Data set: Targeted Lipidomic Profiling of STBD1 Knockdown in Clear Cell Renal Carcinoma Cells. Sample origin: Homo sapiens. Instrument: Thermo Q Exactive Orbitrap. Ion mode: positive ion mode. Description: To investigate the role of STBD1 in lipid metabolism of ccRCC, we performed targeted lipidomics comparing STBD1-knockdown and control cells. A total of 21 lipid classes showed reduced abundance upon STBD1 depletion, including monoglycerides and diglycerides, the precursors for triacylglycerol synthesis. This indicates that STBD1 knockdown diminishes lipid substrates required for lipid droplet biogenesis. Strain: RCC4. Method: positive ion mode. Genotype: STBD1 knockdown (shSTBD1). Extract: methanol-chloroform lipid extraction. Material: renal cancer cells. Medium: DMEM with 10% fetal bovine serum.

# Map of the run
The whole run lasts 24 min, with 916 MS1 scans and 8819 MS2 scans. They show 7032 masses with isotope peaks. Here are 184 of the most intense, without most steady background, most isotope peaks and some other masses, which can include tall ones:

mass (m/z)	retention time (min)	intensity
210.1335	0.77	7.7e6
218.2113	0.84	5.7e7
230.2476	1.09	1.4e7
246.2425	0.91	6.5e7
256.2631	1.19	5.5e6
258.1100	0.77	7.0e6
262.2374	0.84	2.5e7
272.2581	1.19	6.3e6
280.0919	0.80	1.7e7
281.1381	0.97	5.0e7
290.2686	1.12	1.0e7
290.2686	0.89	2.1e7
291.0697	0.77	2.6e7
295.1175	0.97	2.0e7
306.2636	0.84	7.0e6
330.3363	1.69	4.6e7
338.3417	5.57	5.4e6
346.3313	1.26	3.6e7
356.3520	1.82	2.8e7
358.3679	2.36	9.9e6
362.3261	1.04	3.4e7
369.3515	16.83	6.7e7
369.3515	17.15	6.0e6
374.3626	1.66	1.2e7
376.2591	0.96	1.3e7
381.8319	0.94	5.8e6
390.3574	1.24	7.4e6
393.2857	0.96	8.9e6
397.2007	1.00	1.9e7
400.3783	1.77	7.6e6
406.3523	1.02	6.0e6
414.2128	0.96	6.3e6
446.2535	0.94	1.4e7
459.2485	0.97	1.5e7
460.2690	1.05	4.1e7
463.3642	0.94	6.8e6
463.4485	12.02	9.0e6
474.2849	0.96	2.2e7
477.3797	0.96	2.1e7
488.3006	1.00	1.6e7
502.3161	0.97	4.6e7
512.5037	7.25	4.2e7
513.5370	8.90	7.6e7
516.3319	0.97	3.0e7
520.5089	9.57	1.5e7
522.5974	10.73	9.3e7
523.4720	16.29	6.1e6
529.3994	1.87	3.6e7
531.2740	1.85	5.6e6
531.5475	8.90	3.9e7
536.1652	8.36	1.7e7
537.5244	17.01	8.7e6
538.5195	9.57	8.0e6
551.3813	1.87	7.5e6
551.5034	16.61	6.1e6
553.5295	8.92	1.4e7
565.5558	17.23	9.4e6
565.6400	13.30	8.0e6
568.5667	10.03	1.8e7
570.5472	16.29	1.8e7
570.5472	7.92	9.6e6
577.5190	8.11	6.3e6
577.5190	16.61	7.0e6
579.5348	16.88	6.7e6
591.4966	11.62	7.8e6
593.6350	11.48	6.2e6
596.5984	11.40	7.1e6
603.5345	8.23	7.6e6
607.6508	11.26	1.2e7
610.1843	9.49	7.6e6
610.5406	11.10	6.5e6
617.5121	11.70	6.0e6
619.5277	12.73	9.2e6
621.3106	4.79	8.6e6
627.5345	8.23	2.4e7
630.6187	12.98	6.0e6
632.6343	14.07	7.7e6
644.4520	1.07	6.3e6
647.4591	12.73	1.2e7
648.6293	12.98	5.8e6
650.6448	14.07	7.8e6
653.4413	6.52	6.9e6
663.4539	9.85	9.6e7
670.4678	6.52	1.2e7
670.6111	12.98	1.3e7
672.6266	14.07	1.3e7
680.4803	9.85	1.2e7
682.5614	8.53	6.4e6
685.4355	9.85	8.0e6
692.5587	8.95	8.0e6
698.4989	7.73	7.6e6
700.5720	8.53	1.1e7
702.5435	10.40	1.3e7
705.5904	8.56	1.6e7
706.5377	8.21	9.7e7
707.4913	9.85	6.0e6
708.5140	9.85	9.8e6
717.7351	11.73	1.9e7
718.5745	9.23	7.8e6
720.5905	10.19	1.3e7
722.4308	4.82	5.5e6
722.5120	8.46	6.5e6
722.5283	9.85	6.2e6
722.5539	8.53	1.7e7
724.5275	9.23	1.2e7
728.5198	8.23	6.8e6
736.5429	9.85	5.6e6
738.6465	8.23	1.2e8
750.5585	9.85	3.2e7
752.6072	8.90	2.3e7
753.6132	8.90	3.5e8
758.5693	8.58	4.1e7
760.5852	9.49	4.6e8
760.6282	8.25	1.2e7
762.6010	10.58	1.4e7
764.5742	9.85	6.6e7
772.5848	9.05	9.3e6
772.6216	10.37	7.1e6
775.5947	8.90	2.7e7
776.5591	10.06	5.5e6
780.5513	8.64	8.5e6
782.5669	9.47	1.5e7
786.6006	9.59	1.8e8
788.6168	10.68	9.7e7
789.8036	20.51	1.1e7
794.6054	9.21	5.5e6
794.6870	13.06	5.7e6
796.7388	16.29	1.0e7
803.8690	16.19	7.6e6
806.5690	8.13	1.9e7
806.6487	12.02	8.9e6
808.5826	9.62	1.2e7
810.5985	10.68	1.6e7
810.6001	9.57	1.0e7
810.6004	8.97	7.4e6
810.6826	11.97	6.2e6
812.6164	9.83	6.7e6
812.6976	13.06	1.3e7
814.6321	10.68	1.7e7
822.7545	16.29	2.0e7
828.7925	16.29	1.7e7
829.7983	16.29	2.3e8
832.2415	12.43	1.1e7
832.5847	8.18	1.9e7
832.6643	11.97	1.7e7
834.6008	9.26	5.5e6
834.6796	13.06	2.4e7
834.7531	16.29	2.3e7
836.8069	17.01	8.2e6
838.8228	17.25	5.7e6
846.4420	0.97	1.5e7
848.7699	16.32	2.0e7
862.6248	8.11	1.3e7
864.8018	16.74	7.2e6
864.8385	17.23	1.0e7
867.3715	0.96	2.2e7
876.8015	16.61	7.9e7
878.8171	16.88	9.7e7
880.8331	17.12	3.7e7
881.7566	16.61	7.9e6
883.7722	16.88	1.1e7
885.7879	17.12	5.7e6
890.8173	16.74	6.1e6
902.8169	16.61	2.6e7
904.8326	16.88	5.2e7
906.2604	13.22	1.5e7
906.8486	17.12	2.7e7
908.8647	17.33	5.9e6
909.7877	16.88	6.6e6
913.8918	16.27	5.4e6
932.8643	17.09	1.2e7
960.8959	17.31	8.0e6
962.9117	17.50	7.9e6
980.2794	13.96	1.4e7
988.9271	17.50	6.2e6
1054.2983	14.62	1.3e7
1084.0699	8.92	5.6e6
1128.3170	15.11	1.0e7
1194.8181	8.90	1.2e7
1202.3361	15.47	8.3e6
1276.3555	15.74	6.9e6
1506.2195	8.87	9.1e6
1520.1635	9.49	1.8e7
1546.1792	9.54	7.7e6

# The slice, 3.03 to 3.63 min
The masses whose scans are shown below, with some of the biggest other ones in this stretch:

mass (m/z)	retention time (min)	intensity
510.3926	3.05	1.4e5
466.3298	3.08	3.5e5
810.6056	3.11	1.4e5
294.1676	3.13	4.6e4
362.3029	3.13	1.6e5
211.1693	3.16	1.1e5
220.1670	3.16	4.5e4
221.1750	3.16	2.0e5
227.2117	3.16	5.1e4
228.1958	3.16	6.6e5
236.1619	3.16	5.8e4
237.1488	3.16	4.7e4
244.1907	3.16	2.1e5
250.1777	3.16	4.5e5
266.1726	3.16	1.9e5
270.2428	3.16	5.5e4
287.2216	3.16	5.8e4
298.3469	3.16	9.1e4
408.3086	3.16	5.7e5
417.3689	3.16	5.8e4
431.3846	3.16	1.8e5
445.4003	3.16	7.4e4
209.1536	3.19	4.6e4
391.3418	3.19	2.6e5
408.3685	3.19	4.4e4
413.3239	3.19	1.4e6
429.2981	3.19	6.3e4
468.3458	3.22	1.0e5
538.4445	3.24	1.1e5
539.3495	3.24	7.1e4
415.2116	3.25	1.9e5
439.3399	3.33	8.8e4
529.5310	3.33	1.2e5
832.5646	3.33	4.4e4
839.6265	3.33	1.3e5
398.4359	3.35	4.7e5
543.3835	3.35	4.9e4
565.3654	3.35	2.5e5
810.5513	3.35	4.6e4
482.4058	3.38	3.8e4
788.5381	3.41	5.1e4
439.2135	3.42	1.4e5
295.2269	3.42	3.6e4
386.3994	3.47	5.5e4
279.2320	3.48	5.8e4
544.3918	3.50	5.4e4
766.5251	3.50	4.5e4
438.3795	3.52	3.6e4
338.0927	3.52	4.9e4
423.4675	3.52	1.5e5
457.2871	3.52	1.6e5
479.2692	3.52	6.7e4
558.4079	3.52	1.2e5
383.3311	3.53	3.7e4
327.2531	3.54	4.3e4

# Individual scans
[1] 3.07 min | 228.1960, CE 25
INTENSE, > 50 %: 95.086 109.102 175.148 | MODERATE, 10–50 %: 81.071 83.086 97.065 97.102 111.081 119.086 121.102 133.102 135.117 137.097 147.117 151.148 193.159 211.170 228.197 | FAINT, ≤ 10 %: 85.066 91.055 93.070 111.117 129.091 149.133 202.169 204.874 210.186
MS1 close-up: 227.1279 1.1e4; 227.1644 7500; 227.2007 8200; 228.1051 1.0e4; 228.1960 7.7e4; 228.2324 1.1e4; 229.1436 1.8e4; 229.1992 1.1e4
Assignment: Composition C13H26NO2+; not identified further. Class: Fatty Acyls.
Assigned peaks:
m/z 228.197 precursor
m/z 211.170 C13H23O2+ (NH3 lost)
m/z 210.186 C13H24NO+ (H2O lost)
m/z 193.159 C13H21O+ (H2O + NH3 lost)
m/z 175.148 C13H19+ (2 H2O + NH3 lost)
m/z 151.148 C11H19+ (C2H7NO2 lost)
m/z 149.133 C11H17+
m/z 147.117 C11H15+
m/z 135.117 C10H15+
m/z 133.102 C10H13+
m/z 129.091 C7H13O2+ (C6H13N lost)
m/z 121.102 C9H13+
m/z 119.086 C9H11+
m/z 111.117 C8H15+ (C5H11NO2 lost)
m/z 111.081 C7H11O+ (C6H15NO lost)
m/z 109.102 C8H13+ (C5H13NO2 lost)
m/z 97.102 C7H13+ (C6H13NO2 lost)
m/z 97.065 C6H9O+ (C7H17NO lost)
m/z 95.086 C7H11+ (C6H15NO2 lost)
m/z 93.070 C7H9+
m/z 91.055 C7H7+
m/z 85.066 C5H9O+ (C8H17NO lost)
m/z 83.086 C6H11+ (C7H15NO2 lost)
m/z 81.071 C6H9+ (C7H17NO2 lost)

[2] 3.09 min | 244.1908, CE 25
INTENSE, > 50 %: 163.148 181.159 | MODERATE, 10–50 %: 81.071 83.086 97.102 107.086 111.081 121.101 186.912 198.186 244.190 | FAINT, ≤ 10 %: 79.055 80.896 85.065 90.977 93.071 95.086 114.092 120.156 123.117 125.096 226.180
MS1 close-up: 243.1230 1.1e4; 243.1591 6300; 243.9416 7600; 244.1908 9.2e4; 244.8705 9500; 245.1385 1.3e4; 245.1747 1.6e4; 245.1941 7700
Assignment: Composition C13H26NO3+; not identified further.
Assigned peaks:
m/z 244.190 precursor
m/z 198.186 C12H24NO+ (CH2O2 lost)
m/z 181.159 C12H21O+ (CH5NO2 lost)
m/z 163.148 C12H19+
m/z 125.096 C8H13O+ (C5H13NO2 lost)
m/z 123.117 C9H15+ (C4H11NO3 lost)
m/z 121.101 C9H13+
m/z 114.092 C6H12NO+ (C7H14O2 lost)
m/z 111.081 C7H11O+ (C6H15NO2 lost)
m/z 107.086 C8H11+
m/z 97.102 C7H13+ (C6H13NO3 lost)
m/z 95.086 C7H11+ (C6H15NO3 lost)
m/z 93.071 C7H9+
m/z 85.065 C5H9O+ (C8H17NO2 lost)
m/z 83.086 C6H11+ (C7H15NO3 lost)
m/z 81.071 C6H9+ (C7H17NO3 lost)
m/z 79.055 C6H7+

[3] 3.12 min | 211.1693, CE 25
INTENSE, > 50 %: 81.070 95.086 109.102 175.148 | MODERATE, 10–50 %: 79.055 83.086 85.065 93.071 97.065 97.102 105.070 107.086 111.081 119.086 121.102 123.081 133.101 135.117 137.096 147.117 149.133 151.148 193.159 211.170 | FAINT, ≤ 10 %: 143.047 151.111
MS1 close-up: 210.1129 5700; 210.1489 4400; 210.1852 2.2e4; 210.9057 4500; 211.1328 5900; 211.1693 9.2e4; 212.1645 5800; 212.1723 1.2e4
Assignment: Composition C13H23O2+; not identified further.
Assigned peaks:
m/z 211.170 precursor
m/z 193.159 C13H21O+ (H2O lost)
m/z 175.148 C13H19+ (2 H2O lost)
m/z 151.148 C11H19+ (C2H4O2 lost)
m/z 149.133 C11H17+ (C2H6O2 lost)
m/z 147.117 C11H15+
m/z 137.096 C9H13O+ (C4H10O lost)
m/z 135.117 C10H15+ (C3H8O2 lost)
m/z 133.101 C10H13+
m/z 123.081 C8H11O+ (C5H12O lost)
m/z 121.102 C9H13+ (C4H10O2 lost)
m/z 111.081 C7H11O+ (C6H12O lost)
m/z 109.102 C8H13+ (C5H10O2 lost)
m/z 107.086 C8H11+ (C5H12O2 lost)
m/z 105.070 C8H9+
m/z 97.102 C7H13+ (C6H10O2 lost)
m/z 97.065 C6H9O+ (C7H14O lost)
m/z 95.086 C7H11+ (C6H12O2 lost)
m/z 93.071 C7H9+ (C6H14O2 lost)
m/z 85.065 C5H9O+ (C8H14O lost)
m/z 83.086 C6H11+ (C7H12O2 lost)
m/z 81.070 C6H9+ (C7H14O2 lost)
m/z 79.055 C6H7+ (C7H16O2 lost)

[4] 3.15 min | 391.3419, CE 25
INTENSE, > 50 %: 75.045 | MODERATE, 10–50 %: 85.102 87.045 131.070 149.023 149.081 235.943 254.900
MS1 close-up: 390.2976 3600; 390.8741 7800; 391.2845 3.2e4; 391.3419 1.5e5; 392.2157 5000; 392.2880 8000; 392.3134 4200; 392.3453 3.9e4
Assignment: Likely formula C22H46O5 ([M+H]+, ion C22H47O5+). Class: Glycerolipids.
Possible structures for C22H46O5 [M+H]+ (probability):
CC(C)CCCC(C)CCCC(C)CCCOCC(O)COCC(O)CO: 0.22
3-(3-hexadecoxy-2-hydroxypropoxy)propane-1,2-diol, CCCCCCCCCCCCCCCCOCC(O)COCC(O)CO: 0.16
CCCCC(CC)COCC(O)COCC(O)COCC(CC)CCCC: 0.07
1-(2-hydroxy-3-octoxypropoxy)-3-octoxypropan-2-ol, CCCCCCCCOCC(O)COCC(O)COCCCCCCCC: 0.03
other: 0.52
Assigned peaks:
m/z 149.081 C6H13O4+
m/z 131.070 C6H11O3+
m/z 87.045 C4H7O2+
m/z 85.102 C6H13+
m/z 75.045 C3H7O2+

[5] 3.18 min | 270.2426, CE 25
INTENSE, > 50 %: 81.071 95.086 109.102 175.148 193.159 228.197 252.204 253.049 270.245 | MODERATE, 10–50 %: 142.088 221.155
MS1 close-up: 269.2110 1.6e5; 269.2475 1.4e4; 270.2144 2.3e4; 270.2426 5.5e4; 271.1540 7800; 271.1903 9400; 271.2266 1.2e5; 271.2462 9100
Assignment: Composition C16H32NO2+; not identified further.
Assigned peaks:
m/z 270.245 precursor
m/z 228.197 C13H26NO2+ (C3H6 lost)
m/z 193.159 C13H21O+
m/z 175.148 C13H19+
m/z 109.102 C8H13+ (C8H19NO2 lost)
m/z 95.086 C7H11+ (C9H21NO2 lost)
m/z 81.071 C6H9+ (C10H23NO2 lost)

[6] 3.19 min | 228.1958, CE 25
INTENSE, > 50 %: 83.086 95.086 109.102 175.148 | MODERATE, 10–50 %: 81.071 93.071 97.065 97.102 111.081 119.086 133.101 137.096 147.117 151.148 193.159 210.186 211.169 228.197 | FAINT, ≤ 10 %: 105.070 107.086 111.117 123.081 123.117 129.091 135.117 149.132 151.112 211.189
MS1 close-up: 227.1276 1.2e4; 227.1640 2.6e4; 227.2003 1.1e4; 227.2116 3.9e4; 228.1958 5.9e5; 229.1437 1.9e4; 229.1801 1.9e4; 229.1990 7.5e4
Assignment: Composition C13H26NO2+; not identified further. Class: Fatty Acyls.
Assigned peaks:
m/z 228.197 precursor
m/z 210.186 C13H24NO+ (H2O lost)
m/z 193.159 C13H21O+ (H2O + NH3 lost)
m/z 175.148 C13H19+ (2 H2O + NH3 lost)
m/z 151.148 C11H19+ (C2H7NO2 lost)
m/z 151.112 C10H15O+
m/z 149.132 C11H17+
m/z 147.117 C11H15+
m/z 135.117 C10H15+
m/z 133.101 C10H13+
m/z 129.091 C7H13O2+ (C6H13N lost)
m/z 123.117 C9H15+ (C4H11NO2 lost)
m/z 123.081 C8H11O+
m/z 119.086 C9H11+
m/z 111.117 C8H15+ (C5H11NO2 lost)
m/z 111.081 C7H11O+ (C6H15NO lost)
m/z 109.102 C8H13+ (C5H13NO2 lost)
m/z 107.086 C8H11+
m/z 105.070 C8H9+
m/z 97.102 C7H13+ (C6H13NO2 lost)
m/z 97.065 C6H9O+ (C7H17NO lost)
m/z 95.086 C7H11+ (C6H15NO2 lost)
m/z 93.071 C7H9+
m/z 83.086 C6H11+ (C7H15NO2 lost)
m/z 81.071 C6H9+ (C7H17NO2 lost)

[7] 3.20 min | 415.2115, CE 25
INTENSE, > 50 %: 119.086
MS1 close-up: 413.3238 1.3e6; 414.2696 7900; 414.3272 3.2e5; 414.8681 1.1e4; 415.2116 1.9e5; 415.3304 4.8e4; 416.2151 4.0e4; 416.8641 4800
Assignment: Composition C24H31O6+; not identified further.
Assigned peaks:
m/z 119.086 C9H11+

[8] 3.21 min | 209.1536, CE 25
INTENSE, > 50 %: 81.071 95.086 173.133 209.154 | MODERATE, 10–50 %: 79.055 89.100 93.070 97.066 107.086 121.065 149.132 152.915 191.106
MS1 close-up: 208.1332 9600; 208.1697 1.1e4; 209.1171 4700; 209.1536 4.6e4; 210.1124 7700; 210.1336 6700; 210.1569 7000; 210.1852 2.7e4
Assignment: Composition C13H21O2+; not identified further.
Assigned peaks:
m/z 209.154 precursor
m/z 173.133 C13H17+ (2 H2O lost)
m/z 149.132 C11H17+ (C2H4O2 lost)
m/z 121.065 C8H9O+ (C5H12O lost)
m/z 107.086 C8H11+ (C5H10O2 lost)
m/z 97.066 C6H9O+ (C7H12O lost)
m/z 95.086 C7H11+ (C6H10O2 lost)
m/z 93.070 C7H9+ (C6H12O2 lost)
m/z 81.071 C6H9+ (C7H12O2 lost)
m/z 79.055 C6H7+ (C7H14O2 lost)

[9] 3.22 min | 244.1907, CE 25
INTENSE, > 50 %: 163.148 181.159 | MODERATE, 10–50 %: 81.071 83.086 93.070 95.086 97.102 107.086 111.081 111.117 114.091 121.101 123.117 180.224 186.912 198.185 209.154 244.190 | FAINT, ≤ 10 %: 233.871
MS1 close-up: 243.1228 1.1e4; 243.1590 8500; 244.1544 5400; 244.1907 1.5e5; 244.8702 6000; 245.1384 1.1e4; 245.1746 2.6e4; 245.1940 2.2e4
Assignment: Composition C13H26NO3+; not identified further.
Assigned peaks:
m/z 244.190 precursor
m/z 209.154 C13H21O2+ (H2O + NH3 lost)
m/z 181.159 C12H21O+ (CH5NO2 lost)
m/z 163.148 C12H19+
m/z 123.117 C9H15+ (C4H11NO3 lost)
m/z 121.101 C9H13+
m/z 114.091 C6H12NO+ (C7H14O2 lost)
m/z 111.117 C8H15+ (C5H11NO3 lost)
m/z 111.081 C7H11O+ (C6H15NO2 lost)
m/z 107.086 C8H11+
m/z 97.102 C7H13+ (C6H13NO3 lost)
m/z 95.086 C7H11+ (C6H15NO3 lost)
m/z 93.070 C7H9+
m/z 83.086 C6H11+ (C7H15NO3 lost)
m/z 81.071 C6H9+ (C7H17NO3 lost)

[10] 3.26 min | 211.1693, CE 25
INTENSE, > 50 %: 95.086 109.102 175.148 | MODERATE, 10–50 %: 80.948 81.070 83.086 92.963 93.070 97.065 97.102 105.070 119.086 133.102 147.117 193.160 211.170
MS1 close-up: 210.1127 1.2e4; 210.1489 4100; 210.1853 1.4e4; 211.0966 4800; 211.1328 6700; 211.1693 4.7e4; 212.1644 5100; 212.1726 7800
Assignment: Composition C13H23O2+; not identified further.
Assigned peaks:
m/z 211.170 precursor
m/z 193.160 C13H21O+ (H2O lost)
m/z 175.148 C13H19+ (2 H2O lost)
m/z 147.117 C11H15+
m/z 133.102 C10H13+
m/z 109.102 C8H13+ (C5H10O2 lost)
m/z 105.070 C8H9+
m/z 97.102 C7H13+ (C6H10O2 lost)
m/z 97.065 C6H9O+ (C7H14O lost)
m/z 95.086 C7H11+ (C6H12O2 lost)
m/z 93.070 C7H9+ (C6H14O2 lost)
m/z 83.086 C6H11+ (C7H12O2 lost)
m/z 81.070 C6H9+ (C7H14O2 lost)

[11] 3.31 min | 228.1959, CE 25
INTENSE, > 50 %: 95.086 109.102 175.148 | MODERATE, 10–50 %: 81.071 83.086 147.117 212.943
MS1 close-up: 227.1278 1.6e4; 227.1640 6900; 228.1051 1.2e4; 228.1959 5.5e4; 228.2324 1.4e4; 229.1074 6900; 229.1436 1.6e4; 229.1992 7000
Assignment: Composition C13H26NO2+; not identified further.
Assigned peaks:
m/z 147.117 C11H15+
m/z 109.102 C8H13+ (C5H13NO2 lost)
m/z 95.086 C7H11+ (C6H15NO2 lost)
m/z 83.086 C6H11+ (C7H15NO2 lost)
m/z 81.071 C6H9+ (C7H17NO2 lost)

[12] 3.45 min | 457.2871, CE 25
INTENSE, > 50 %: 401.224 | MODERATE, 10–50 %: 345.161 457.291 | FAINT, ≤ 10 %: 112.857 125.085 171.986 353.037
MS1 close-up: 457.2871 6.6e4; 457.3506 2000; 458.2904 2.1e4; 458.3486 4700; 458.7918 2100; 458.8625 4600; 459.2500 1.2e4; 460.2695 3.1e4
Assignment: Tentative composition C28H42O3P+. A better scan would help confirm this.

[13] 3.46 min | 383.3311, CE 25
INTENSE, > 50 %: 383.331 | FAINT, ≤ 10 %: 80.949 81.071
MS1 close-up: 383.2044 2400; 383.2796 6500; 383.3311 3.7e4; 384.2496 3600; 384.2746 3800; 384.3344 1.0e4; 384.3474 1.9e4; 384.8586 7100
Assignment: Tentative composition C27H43O+. A better scan would help confirm this.
Possible structures for C27H42O [M+H]+ (probability):
3,5-cholestadien-7-one, CC(C)CCCC(C)C1CCC2C3C(=O)C=C4C=CCCC4(C)C3CCC12C: 0.22
other: 0.78
Assigned peaks:
m/z 383.331 precursor
m/z 81.071 C6H9+

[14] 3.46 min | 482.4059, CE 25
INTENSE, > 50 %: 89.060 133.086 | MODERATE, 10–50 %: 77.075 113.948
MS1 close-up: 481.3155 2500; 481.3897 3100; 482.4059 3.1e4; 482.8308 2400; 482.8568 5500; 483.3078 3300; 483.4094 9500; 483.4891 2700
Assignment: Likely formula C25H52O7 ([M+NH4]+, ion C25H56NO7+). Class: Organooxygen compounds. A better scan would help confirm this.
Possible structures for C25H52O7 [M+NH4]+ (probability):
CCCCCCCCCCCCCOCCOCCOCCOCCOCCOCCO: 0.25
CCCCCCCCCCCC(C)OCCOCCOCCOCCOCCOCCO (in silico): 0.05
other: 0.70

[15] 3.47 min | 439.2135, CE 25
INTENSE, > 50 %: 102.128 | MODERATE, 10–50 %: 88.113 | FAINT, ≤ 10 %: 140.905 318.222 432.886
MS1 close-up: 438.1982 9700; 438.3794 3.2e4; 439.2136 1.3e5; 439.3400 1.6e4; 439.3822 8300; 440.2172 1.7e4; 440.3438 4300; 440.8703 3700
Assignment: Small ions: 102.128 C6H16N+, 88.113 C5H14N+. No confident formula. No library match.

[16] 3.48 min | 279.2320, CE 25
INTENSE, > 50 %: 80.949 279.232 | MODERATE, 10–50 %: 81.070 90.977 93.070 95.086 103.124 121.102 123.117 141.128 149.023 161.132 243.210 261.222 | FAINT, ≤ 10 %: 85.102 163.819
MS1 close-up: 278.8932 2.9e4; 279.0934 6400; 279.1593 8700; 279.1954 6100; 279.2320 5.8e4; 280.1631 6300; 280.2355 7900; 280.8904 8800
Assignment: Composition C18H31O2+; not identified further. The spectrum may be mixed.

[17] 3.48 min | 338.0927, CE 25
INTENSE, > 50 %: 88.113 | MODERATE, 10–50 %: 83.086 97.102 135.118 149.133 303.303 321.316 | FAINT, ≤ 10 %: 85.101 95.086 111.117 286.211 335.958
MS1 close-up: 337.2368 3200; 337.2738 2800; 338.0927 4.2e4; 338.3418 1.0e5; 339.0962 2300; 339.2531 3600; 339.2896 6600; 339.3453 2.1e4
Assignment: Small ions: 135.118 C10H15+, 111.117 C8H15+, 97.102 C7H13+, 95.086 C7H11+, 88.113 C5H14N+, 85.101 C6H13+, 83.086 C6H11+. No confident formula. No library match. The spectrum may be mixed.

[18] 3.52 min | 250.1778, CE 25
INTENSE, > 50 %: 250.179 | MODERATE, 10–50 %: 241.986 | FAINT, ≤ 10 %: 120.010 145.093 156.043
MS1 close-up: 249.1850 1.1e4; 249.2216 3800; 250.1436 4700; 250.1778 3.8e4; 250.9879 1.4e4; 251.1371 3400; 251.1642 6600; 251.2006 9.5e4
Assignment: Composition C13H25NNaO2+; not identified further. Another ion of the same compound would help confirm this.

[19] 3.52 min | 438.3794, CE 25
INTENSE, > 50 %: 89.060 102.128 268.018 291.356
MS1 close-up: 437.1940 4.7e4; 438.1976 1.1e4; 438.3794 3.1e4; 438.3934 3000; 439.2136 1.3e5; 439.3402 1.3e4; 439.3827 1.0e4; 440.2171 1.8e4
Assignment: Composition C23H52NO6+; not identified further. Class: Organooxygen compounds. A better scan would help confirm this.

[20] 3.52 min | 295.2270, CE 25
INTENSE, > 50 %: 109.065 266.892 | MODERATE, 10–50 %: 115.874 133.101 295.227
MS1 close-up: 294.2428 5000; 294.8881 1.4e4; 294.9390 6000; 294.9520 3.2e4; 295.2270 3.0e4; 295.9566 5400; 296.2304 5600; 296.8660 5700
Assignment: Tentative composition C18H31O3+. The spectrum may be mixed.

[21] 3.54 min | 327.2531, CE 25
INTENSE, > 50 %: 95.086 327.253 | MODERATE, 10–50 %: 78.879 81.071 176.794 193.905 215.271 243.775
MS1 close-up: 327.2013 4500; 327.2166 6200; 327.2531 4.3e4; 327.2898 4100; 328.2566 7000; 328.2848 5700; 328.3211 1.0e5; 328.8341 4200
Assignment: Tentative composition C19H35O4+.

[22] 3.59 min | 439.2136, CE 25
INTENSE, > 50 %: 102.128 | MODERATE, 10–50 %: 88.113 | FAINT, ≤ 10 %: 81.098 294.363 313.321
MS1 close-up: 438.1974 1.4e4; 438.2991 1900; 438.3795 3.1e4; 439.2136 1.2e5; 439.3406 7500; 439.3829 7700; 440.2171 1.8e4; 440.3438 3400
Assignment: Small ions: 102.128 C6H16N+, 88.113 C5H14N+. No confident formula. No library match.

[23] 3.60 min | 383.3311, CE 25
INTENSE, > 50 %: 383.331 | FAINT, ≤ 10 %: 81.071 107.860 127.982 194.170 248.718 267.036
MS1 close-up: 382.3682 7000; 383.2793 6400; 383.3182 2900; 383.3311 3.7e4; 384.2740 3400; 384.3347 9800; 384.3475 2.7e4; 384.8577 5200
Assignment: Tentative composition C27H43O+. A better scan would help confirm this.

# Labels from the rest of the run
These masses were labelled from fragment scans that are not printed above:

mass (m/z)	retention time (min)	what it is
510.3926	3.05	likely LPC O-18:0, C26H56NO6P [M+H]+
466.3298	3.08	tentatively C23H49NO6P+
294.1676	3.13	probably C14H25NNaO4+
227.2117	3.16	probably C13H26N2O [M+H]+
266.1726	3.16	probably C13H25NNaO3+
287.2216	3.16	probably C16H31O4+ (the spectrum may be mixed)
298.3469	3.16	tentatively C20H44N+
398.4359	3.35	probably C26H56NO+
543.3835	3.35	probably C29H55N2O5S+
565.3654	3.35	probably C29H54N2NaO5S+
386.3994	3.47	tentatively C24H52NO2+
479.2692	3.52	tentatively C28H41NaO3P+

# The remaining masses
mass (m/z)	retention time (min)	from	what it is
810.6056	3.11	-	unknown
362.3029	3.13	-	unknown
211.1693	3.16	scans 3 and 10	C13H23O2+
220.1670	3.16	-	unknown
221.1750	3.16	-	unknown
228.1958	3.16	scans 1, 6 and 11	C13H26NO2+
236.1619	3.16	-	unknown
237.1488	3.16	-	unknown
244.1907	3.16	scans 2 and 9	C13H26NO3+
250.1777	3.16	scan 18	probably C13H25NNaO2+
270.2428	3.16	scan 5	C16H32NO2+
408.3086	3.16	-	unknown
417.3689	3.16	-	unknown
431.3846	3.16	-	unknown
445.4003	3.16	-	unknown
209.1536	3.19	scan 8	C13H21O2+
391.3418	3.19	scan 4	probably C22H46O5 [M+H]+
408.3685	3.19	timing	probably [M+NH4]+ of the molecule that gives 391.3418 (C22H46O5)
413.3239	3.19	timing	probably [M+Na]+ of the molecule that gives 391.3418 (C22H46O5)
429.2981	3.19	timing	probably [M+K]+ of the molecule that gives 391.3418 (C22H46O5)
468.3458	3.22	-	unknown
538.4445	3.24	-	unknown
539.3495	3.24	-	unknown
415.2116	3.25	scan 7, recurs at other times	C24H31O6+ (perhaps background, or a peak's tail)
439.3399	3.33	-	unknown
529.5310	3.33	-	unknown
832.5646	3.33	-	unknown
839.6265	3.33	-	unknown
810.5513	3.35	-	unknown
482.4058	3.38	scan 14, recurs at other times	probably C25H52O7 [M+NH4]+ (perhaps background, or a peak's tail)
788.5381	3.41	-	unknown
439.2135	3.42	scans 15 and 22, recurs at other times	unknown (perhaps background, or a peak's tail)
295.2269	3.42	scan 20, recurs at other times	tentatively C18H31O3+ (the spectrum may be mixed) (perhaps background, or a peak's tail)
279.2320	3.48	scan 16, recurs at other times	probably C18H31O2+ (the spectrum may be mixed) (perhaps background, or a peak's tail)
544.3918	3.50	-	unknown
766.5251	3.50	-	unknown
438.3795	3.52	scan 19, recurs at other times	probably C23H52NO6+ (perhaps background, or a peak's tail)
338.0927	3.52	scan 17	unknown
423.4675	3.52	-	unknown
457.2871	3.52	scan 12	tentatively C28H42O3P+
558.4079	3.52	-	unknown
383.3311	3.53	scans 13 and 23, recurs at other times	tentatively C27H43O+ (perhaps background, or a peak's tail)
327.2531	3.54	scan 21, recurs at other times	tentatively C19H35O4+ (perhaps background, or a peak's tail)

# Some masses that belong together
- At 3.19 min, 4 masses probably come from one molecule, C22H46O5: 391.3418 [M+H]+, 413.3239 [M+Na]+, 408.3685 [M+NH4]+ and 429.2981 [M+K]+.